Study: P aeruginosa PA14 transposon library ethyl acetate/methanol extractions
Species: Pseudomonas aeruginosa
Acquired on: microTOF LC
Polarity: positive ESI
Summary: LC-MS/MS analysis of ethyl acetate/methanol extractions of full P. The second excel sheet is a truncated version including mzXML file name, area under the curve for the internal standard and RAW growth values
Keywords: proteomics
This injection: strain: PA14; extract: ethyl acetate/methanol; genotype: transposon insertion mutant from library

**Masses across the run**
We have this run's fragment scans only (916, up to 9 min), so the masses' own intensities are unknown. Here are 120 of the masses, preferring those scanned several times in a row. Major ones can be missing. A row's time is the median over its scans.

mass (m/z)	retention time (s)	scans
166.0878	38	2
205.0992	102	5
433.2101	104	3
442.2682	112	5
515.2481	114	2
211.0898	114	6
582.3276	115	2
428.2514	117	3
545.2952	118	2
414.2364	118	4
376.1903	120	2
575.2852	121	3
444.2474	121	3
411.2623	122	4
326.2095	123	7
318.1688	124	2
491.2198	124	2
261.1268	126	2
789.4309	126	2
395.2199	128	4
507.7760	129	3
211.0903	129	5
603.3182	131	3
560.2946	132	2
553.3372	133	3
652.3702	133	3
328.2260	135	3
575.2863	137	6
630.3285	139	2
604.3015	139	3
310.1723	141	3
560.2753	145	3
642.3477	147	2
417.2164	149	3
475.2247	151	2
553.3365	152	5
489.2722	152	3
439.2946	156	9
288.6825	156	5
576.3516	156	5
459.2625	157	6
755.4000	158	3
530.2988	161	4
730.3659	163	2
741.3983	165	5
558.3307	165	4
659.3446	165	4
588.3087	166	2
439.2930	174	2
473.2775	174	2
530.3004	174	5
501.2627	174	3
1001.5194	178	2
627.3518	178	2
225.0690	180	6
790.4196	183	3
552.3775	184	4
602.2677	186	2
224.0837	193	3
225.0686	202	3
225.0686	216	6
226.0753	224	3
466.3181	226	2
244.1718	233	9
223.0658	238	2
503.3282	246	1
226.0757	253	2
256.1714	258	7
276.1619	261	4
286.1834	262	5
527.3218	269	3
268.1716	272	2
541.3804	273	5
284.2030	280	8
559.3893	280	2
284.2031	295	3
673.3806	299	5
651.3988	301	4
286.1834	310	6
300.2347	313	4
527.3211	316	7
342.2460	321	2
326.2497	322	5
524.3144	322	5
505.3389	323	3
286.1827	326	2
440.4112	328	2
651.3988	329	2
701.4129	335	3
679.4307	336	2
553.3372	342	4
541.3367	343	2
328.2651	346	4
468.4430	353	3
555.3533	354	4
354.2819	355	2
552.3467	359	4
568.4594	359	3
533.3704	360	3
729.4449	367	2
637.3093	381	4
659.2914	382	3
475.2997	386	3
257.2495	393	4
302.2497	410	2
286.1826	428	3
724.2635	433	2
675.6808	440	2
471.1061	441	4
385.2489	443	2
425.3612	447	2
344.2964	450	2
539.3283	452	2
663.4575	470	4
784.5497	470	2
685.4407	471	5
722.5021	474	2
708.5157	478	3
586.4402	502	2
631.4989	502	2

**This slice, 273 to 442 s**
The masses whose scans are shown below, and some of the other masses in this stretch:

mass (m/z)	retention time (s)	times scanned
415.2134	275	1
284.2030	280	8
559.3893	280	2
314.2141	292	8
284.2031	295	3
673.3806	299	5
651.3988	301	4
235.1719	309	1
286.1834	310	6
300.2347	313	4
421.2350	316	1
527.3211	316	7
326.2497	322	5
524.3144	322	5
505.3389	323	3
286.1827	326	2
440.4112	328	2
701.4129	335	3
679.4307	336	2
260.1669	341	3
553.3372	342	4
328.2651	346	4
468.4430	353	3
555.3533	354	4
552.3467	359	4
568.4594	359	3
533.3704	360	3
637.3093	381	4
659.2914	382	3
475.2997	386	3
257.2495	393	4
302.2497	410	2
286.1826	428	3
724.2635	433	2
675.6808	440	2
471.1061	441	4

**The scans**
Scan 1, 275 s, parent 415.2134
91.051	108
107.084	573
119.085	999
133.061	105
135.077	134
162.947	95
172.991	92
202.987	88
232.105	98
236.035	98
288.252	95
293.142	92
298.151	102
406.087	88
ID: Ion formula probably C24H31O6+.
Fragment ions: m/z 107.084 C8H11+; m/z 119.085 C9H11+

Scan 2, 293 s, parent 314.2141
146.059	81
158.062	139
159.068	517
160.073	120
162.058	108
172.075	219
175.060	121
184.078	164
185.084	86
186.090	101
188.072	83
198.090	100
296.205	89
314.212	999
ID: C20H28NO2+; most likely C20H27NO2 as [M+H]+. No structure assigned. Class: Quinolines and derivatives.
Fragment ions: m/z 146.059 C9H8NO+; m/z 158.062 C10H8NO+; m/z 172.075 C11H10NO+; m/z 184.078 C12H10NO+; m/z 186.090 C12H12NO+; m/z 188.072 C11H10NO2+; m/z 198.090 C13H12NO+; m/z 314.212 C20H28NO2+ precursor

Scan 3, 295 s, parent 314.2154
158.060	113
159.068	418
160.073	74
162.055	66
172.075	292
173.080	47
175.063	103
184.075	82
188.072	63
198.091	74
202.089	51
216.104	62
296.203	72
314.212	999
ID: C20H28NO2+; most likely C20H27NO2 as [M+H]+. No structure assigned. Class: Quinolines and derivatives.
Fragment ions: m/z 158.060 C10H8NO+; m/z 162.055 C9H8NO2+; m/z 172.075 C11H10NO+; m/z 184.075 C12H10NO+; m/z 188.072 C11H10NO2+; m/z 198.091 C13H12NO+; m/z 216.104 C13H14NO2+; m/z 296.203 C20H26NO+; m/z 314.212 C20H28NO2+ precursor

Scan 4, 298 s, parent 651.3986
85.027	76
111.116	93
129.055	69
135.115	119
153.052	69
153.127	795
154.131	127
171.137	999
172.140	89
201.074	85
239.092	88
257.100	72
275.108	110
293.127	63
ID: C32H59O13+; most likely C32H58O13 as [M+H]+. No structure assigned. Class: Fatty Acyls.
Structure candidates for C32H58O13 [M+H]+, most likely first: 0.49 Rha-Rha-C10-C10, CCCCCCCC(CC(=O)O)OC(=O)CC(CCCCCCC)OC1OC(C)C(O)C(O)C1OC1OC(C)C(O)C(O)C1O; 0.10 CCCCCCCC(CC(=O)O)OC(=O)CC(CCCCCCC)OC1OC(C)C(O)C(OC2OC(C)C(O)C(O)C2O)C1O; 0.41 other
Fragment ions: m/z 85.027 C4H5O2+; m/z 111.116 C8H15+; m/z 129.055 C6H9O3+; m/z 135.115 C10H15+; m/z 153.127 C10H17O+; m/z 171.137 C10H19O2+; m/z 201.074 C9H13O5+; m/z 239.092 C12H15O5+; m/z 257.100 C12H17O6+; m/z 275.108 C19H15O2+

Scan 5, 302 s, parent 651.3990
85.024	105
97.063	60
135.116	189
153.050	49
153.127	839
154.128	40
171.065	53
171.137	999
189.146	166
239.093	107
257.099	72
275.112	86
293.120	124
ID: Composition C32H59O13+; not identified further. Class: Fatty Acyls.
Fragment ions: m/z 97.063 C6H9O+; m/z 135.116 C10H15+; m/z 153.127 C10H17O+; m/z 171.065 C8H11O4+; m/z 171.137 C10H19O2+; m/z 189.146 C10H21O3+; m/z 239.093 C12H15O5+; m/z 257.099 C19H13O+; m/z 275.112 C12H19O7+

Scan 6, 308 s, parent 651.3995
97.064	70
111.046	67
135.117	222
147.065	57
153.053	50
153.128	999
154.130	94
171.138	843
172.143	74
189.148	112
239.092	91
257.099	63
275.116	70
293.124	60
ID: Composition C32H59O13+; not identified further. Class: Fatty Acyls.
Fragment ions: m/z 97.064 C6H9O+; m/z 135.117 C10H15+; m/z 147.065 C6H11O4+; m/z 153.053 C8H9O3+; m/z 153.128 C10H17O+; m/z 171.138 C10H19O2+; m/z 189.148 C10H21O3+; m/z 239.092 C12H15O5+; m/z 257.099 C12H17O6+; m/z 275.116 C12H19O7+; m/z 293.124 C12H21O8+

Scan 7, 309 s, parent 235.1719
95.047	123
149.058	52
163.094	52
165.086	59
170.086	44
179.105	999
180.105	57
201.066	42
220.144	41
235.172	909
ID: [M+H]+ of C15H22O2, probably 3,5-Ditert-butyl-4-hydroxybenzaldehyde, CC(C)(C)c1cc(C=O)cc(C(C)(C)C)c1O.
Structure candidates for C15H22O2 [M+H]+, most likely first: 0.78 3,5-Ditert-butyl-4-hydroxybenzaldehyde, CC(C)(C)c1cc(C=O)cc(C(C)(C)C)c1O; 0.04 3,5-Di-tert-butylsalicylaldehyde, CC(C)(C)c1cc(C=O)c(O)c(C(C)(C)C)c1; 0.18 other
Fragment ions: m/z 149.058 C9H9O2+; m/z 179.105 C11H15O2+ from *c1cc(C=O)cc(C(C)(C)C)c1O; m/z 235.172 C15H23O2+ precursor

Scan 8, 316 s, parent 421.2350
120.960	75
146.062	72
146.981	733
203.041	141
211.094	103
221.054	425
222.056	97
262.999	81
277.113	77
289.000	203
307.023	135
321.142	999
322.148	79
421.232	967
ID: [M+Na]+ of C18H39O7P; best candidate, uncertain: Tri(butoxyethyl)phosphate, CCCCOCCOP(=O)(OCCOCCCC)OCCOCCCC. Class: Organic phosphoric acids and derivatives.
Structure candidates for C18H39O7P [M+Na]+, most likely first: 0.61 Tri(butoxyethyl)phosphate, CCCCOCCOP(=O)(OCCOCCCC)OCCOCCCC; 0.39 other
Fragment ions: m/z 146.981 C2H5NaO4P+; m/z 221.054 C6H15NaO5P+; m/z 321.142 C12H27NaO6P+; m/z 421.232 C18H39NaO7P+ precursor

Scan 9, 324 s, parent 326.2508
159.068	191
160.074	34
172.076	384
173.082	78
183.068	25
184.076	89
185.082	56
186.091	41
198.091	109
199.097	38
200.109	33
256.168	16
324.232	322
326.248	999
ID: C22H32NO+; most likely C22H31NO as [M+H]+. No structure assigned. Class: Quinolines and derivatives.
Fragment ions: m/z 172.076 C11H10NO+; m/z 184.076 C12H10NO+; m/z 186.091 C12H12NO+; m/z 198.091 C13H12NO+; m/z 200.109 C13H14NO+; m/z 256.168 C17H22NO+; m/z 326.248 C22H32NO+ precursor

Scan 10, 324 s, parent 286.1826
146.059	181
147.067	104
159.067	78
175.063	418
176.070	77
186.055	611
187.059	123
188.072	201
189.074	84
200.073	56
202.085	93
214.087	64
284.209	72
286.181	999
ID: C18H24NO2+; most likely C18H23NO2 as [M+H]+. No structure assigned. Class: Quinolines and derivatives.
Fragment ions: m/z 146.059 C9H8NO+; m/z 176.070 C10H10NO2+; m/z 186.055 C11H8NO2+; m/z 188.072 C11H10NO2+; m/z 202.085 C12H12NO2+; m/z 214.087 C13H12NO2+; m/z 286.181 C18H24NO2+ precursor

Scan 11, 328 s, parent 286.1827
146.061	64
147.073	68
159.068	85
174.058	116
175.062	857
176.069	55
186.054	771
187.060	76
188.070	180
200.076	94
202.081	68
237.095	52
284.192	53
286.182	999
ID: C18H24NO2+; most likely C18H23NO2 as [M+H]+. No structure assigned. Class: Quinolines and derivatives.
Fragment ions: m/z 146.061 C9H8NO+; m/z 176.069 C10H10NO2+; m/z 186.054 C11H8NO2+; m/z 188.070 C11H10NO2+; m/z 286.182 C18H24NO2+ precursor

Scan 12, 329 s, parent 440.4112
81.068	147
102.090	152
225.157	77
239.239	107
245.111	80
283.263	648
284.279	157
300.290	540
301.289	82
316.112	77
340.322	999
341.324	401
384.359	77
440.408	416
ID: C27H54NO3+; most likely C27H53NO3 as [M+H]+. No structure assigned. Class: Fatty Acyls.
Structure candidates for C27H53NO3 [M+H]+, most likely first: 0.21 CCCCCCCCCCCCCCCC(=O)OCCN1C(C)(C)CC(O)CC1(C)C (in silico); 0.79 other
Fragment ions: m/z 81.068 C6H9+; m/z 102.090 C5H12NO+; m/z 239.239 C16H31O+; m/z 283.263 C18H35O2+; m/z 300.290 C18H38NO2+; m/z 340.322 C21H42NO2+; m/z 440.408 C27H54NO3+ precursor

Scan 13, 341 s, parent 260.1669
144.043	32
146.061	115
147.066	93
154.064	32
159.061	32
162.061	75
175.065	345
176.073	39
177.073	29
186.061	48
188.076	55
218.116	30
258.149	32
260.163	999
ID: C16H22NO2+; most likely C16H21NO2 as [M+H]+. No structure assigned.
Structure candidates for C16H21NO2 [M+H]+, most likely first: 0.31 2-heptyl-3-hydroxy-4(1H)-Quinolone, CCCCCCCc1nc2ccccc2c(O)c1O; 0.69 other
Fragment ions: m/z 144.043 C9H6NO+; m/z 146.061 C9H8NO+; m/z 218.116 C13H16NO2+; m/z 260.163 C16H22NO2+ precursor

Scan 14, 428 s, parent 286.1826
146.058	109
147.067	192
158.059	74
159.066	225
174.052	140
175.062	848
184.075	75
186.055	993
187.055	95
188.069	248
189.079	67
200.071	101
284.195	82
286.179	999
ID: C18H24NO2+; most likely C18H23NO2 as [M+H]+. No structure assigned. Class: Quinolines and derivatives.
Structure candidates for C18H23NO2 [M+H]+, most likely first: 0.31 1-hydroxy-2-(non-1-en-1-yl)quinolin-4-one, CCCCCCCC=Cc1cc(=O)c2ccccc2n1O; 0.09 CCCCCCCC=Cc1[nH]c2ccccc2c(=O)c1O (in silico); 0.60 other
Fragment ions: m/z 146.058 C9H8NO+; m/z 158.059 C10H8NO+; m/z 184.075 C12H10NO+; m/z 186.055 C11H8NO2+; m/z 188.069 C11H10NO2+; m/z 200.071 C12H10NO2+; m/z 286.179 C18H24NO2+ precursor

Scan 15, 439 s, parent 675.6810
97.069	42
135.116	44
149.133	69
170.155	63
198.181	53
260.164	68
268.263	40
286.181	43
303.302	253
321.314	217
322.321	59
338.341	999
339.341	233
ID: Composition C44H87N2O2+; not identified further. Class: Fatty Acyls.
Fragment ions: m/z 135.116 C10H15+; m/z 149.133 C11H17+; m/z 170.155 C10H20NO+; m/z 268.263 C17H34NO+; m/z 321.314 C22H41O+; m/z 338.341 C22H44NO+; m/z 339.341 C21H43N2O+

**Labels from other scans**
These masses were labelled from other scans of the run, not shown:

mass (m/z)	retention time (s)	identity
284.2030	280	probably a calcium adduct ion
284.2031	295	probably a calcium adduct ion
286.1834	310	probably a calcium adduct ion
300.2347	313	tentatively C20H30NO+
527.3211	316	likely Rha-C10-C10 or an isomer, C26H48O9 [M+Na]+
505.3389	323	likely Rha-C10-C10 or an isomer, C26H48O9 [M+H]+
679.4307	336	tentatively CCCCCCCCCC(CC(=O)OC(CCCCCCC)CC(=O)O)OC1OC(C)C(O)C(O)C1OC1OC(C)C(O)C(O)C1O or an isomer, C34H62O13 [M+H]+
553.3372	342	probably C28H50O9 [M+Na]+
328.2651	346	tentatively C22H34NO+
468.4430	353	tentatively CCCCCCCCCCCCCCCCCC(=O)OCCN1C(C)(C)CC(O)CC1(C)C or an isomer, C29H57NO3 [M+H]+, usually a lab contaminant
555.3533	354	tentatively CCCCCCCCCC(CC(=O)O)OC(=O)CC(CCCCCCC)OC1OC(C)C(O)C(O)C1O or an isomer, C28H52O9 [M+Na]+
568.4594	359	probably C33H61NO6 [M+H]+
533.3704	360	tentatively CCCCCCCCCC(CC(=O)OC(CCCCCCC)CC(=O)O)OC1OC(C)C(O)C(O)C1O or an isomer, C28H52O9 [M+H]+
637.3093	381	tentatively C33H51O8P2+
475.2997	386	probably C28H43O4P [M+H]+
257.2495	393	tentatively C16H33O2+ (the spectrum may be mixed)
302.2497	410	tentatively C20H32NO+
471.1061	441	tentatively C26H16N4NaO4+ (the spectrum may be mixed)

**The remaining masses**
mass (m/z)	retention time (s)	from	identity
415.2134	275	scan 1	tentatively C24H31O6+
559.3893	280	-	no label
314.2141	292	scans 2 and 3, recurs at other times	probably C20H27NO2 [M+H]+ (perhaps background, or a peak's tail)
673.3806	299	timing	probably [M+Na]+ of the molecule that gives 651.3988 (C32H58O13)
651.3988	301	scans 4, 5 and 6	probably C32H58O13 [M+H]+
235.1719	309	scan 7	likely 3,5-Ditert-butyl-4-hydroxybenzaldehyde, C15H22O2 [M+H]+, usually a lab contaminant
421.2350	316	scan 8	tentatively Tri(butoxyethyl)phosphate, C18H39O7P [M+Na]+, usually a lab contaminant
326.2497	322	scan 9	probably C22H31NO [M+H]+
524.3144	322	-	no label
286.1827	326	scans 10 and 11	probably C18H23NO2 [M+H]+
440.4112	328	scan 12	probably C27H53NO3 [M+H]+
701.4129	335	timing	probably [M+Na]+ of the molecule that gives 679.4307 (C34H62O13)
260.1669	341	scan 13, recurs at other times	probably C16H21NO2 [M+H]+ (perhaps background, or a peak's tail)
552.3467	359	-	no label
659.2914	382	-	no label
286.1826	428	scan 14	probably C18H23NO2 [M+H]+
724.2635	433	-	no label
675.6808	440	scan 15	C44H87N2O2+

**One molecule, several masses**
- At 301 s, 2 masses probably come from one molecule, C32H58O13: 651.3988 [M+H]+ and 673.3806 [M+Na]+.
- At 336 s, 2 masses probably come from one molecule, tentatively CCCCCCCCCC(CC(=O)OC(CCCCCCC)CC(=O)O)OC1OC(C)C(O)C(O)C1OC1OC(C)C(O)C(O)C1O or an isomer (C34H62O13): 679.4307 [M+H]+ and 701.4129 [M+Na]+.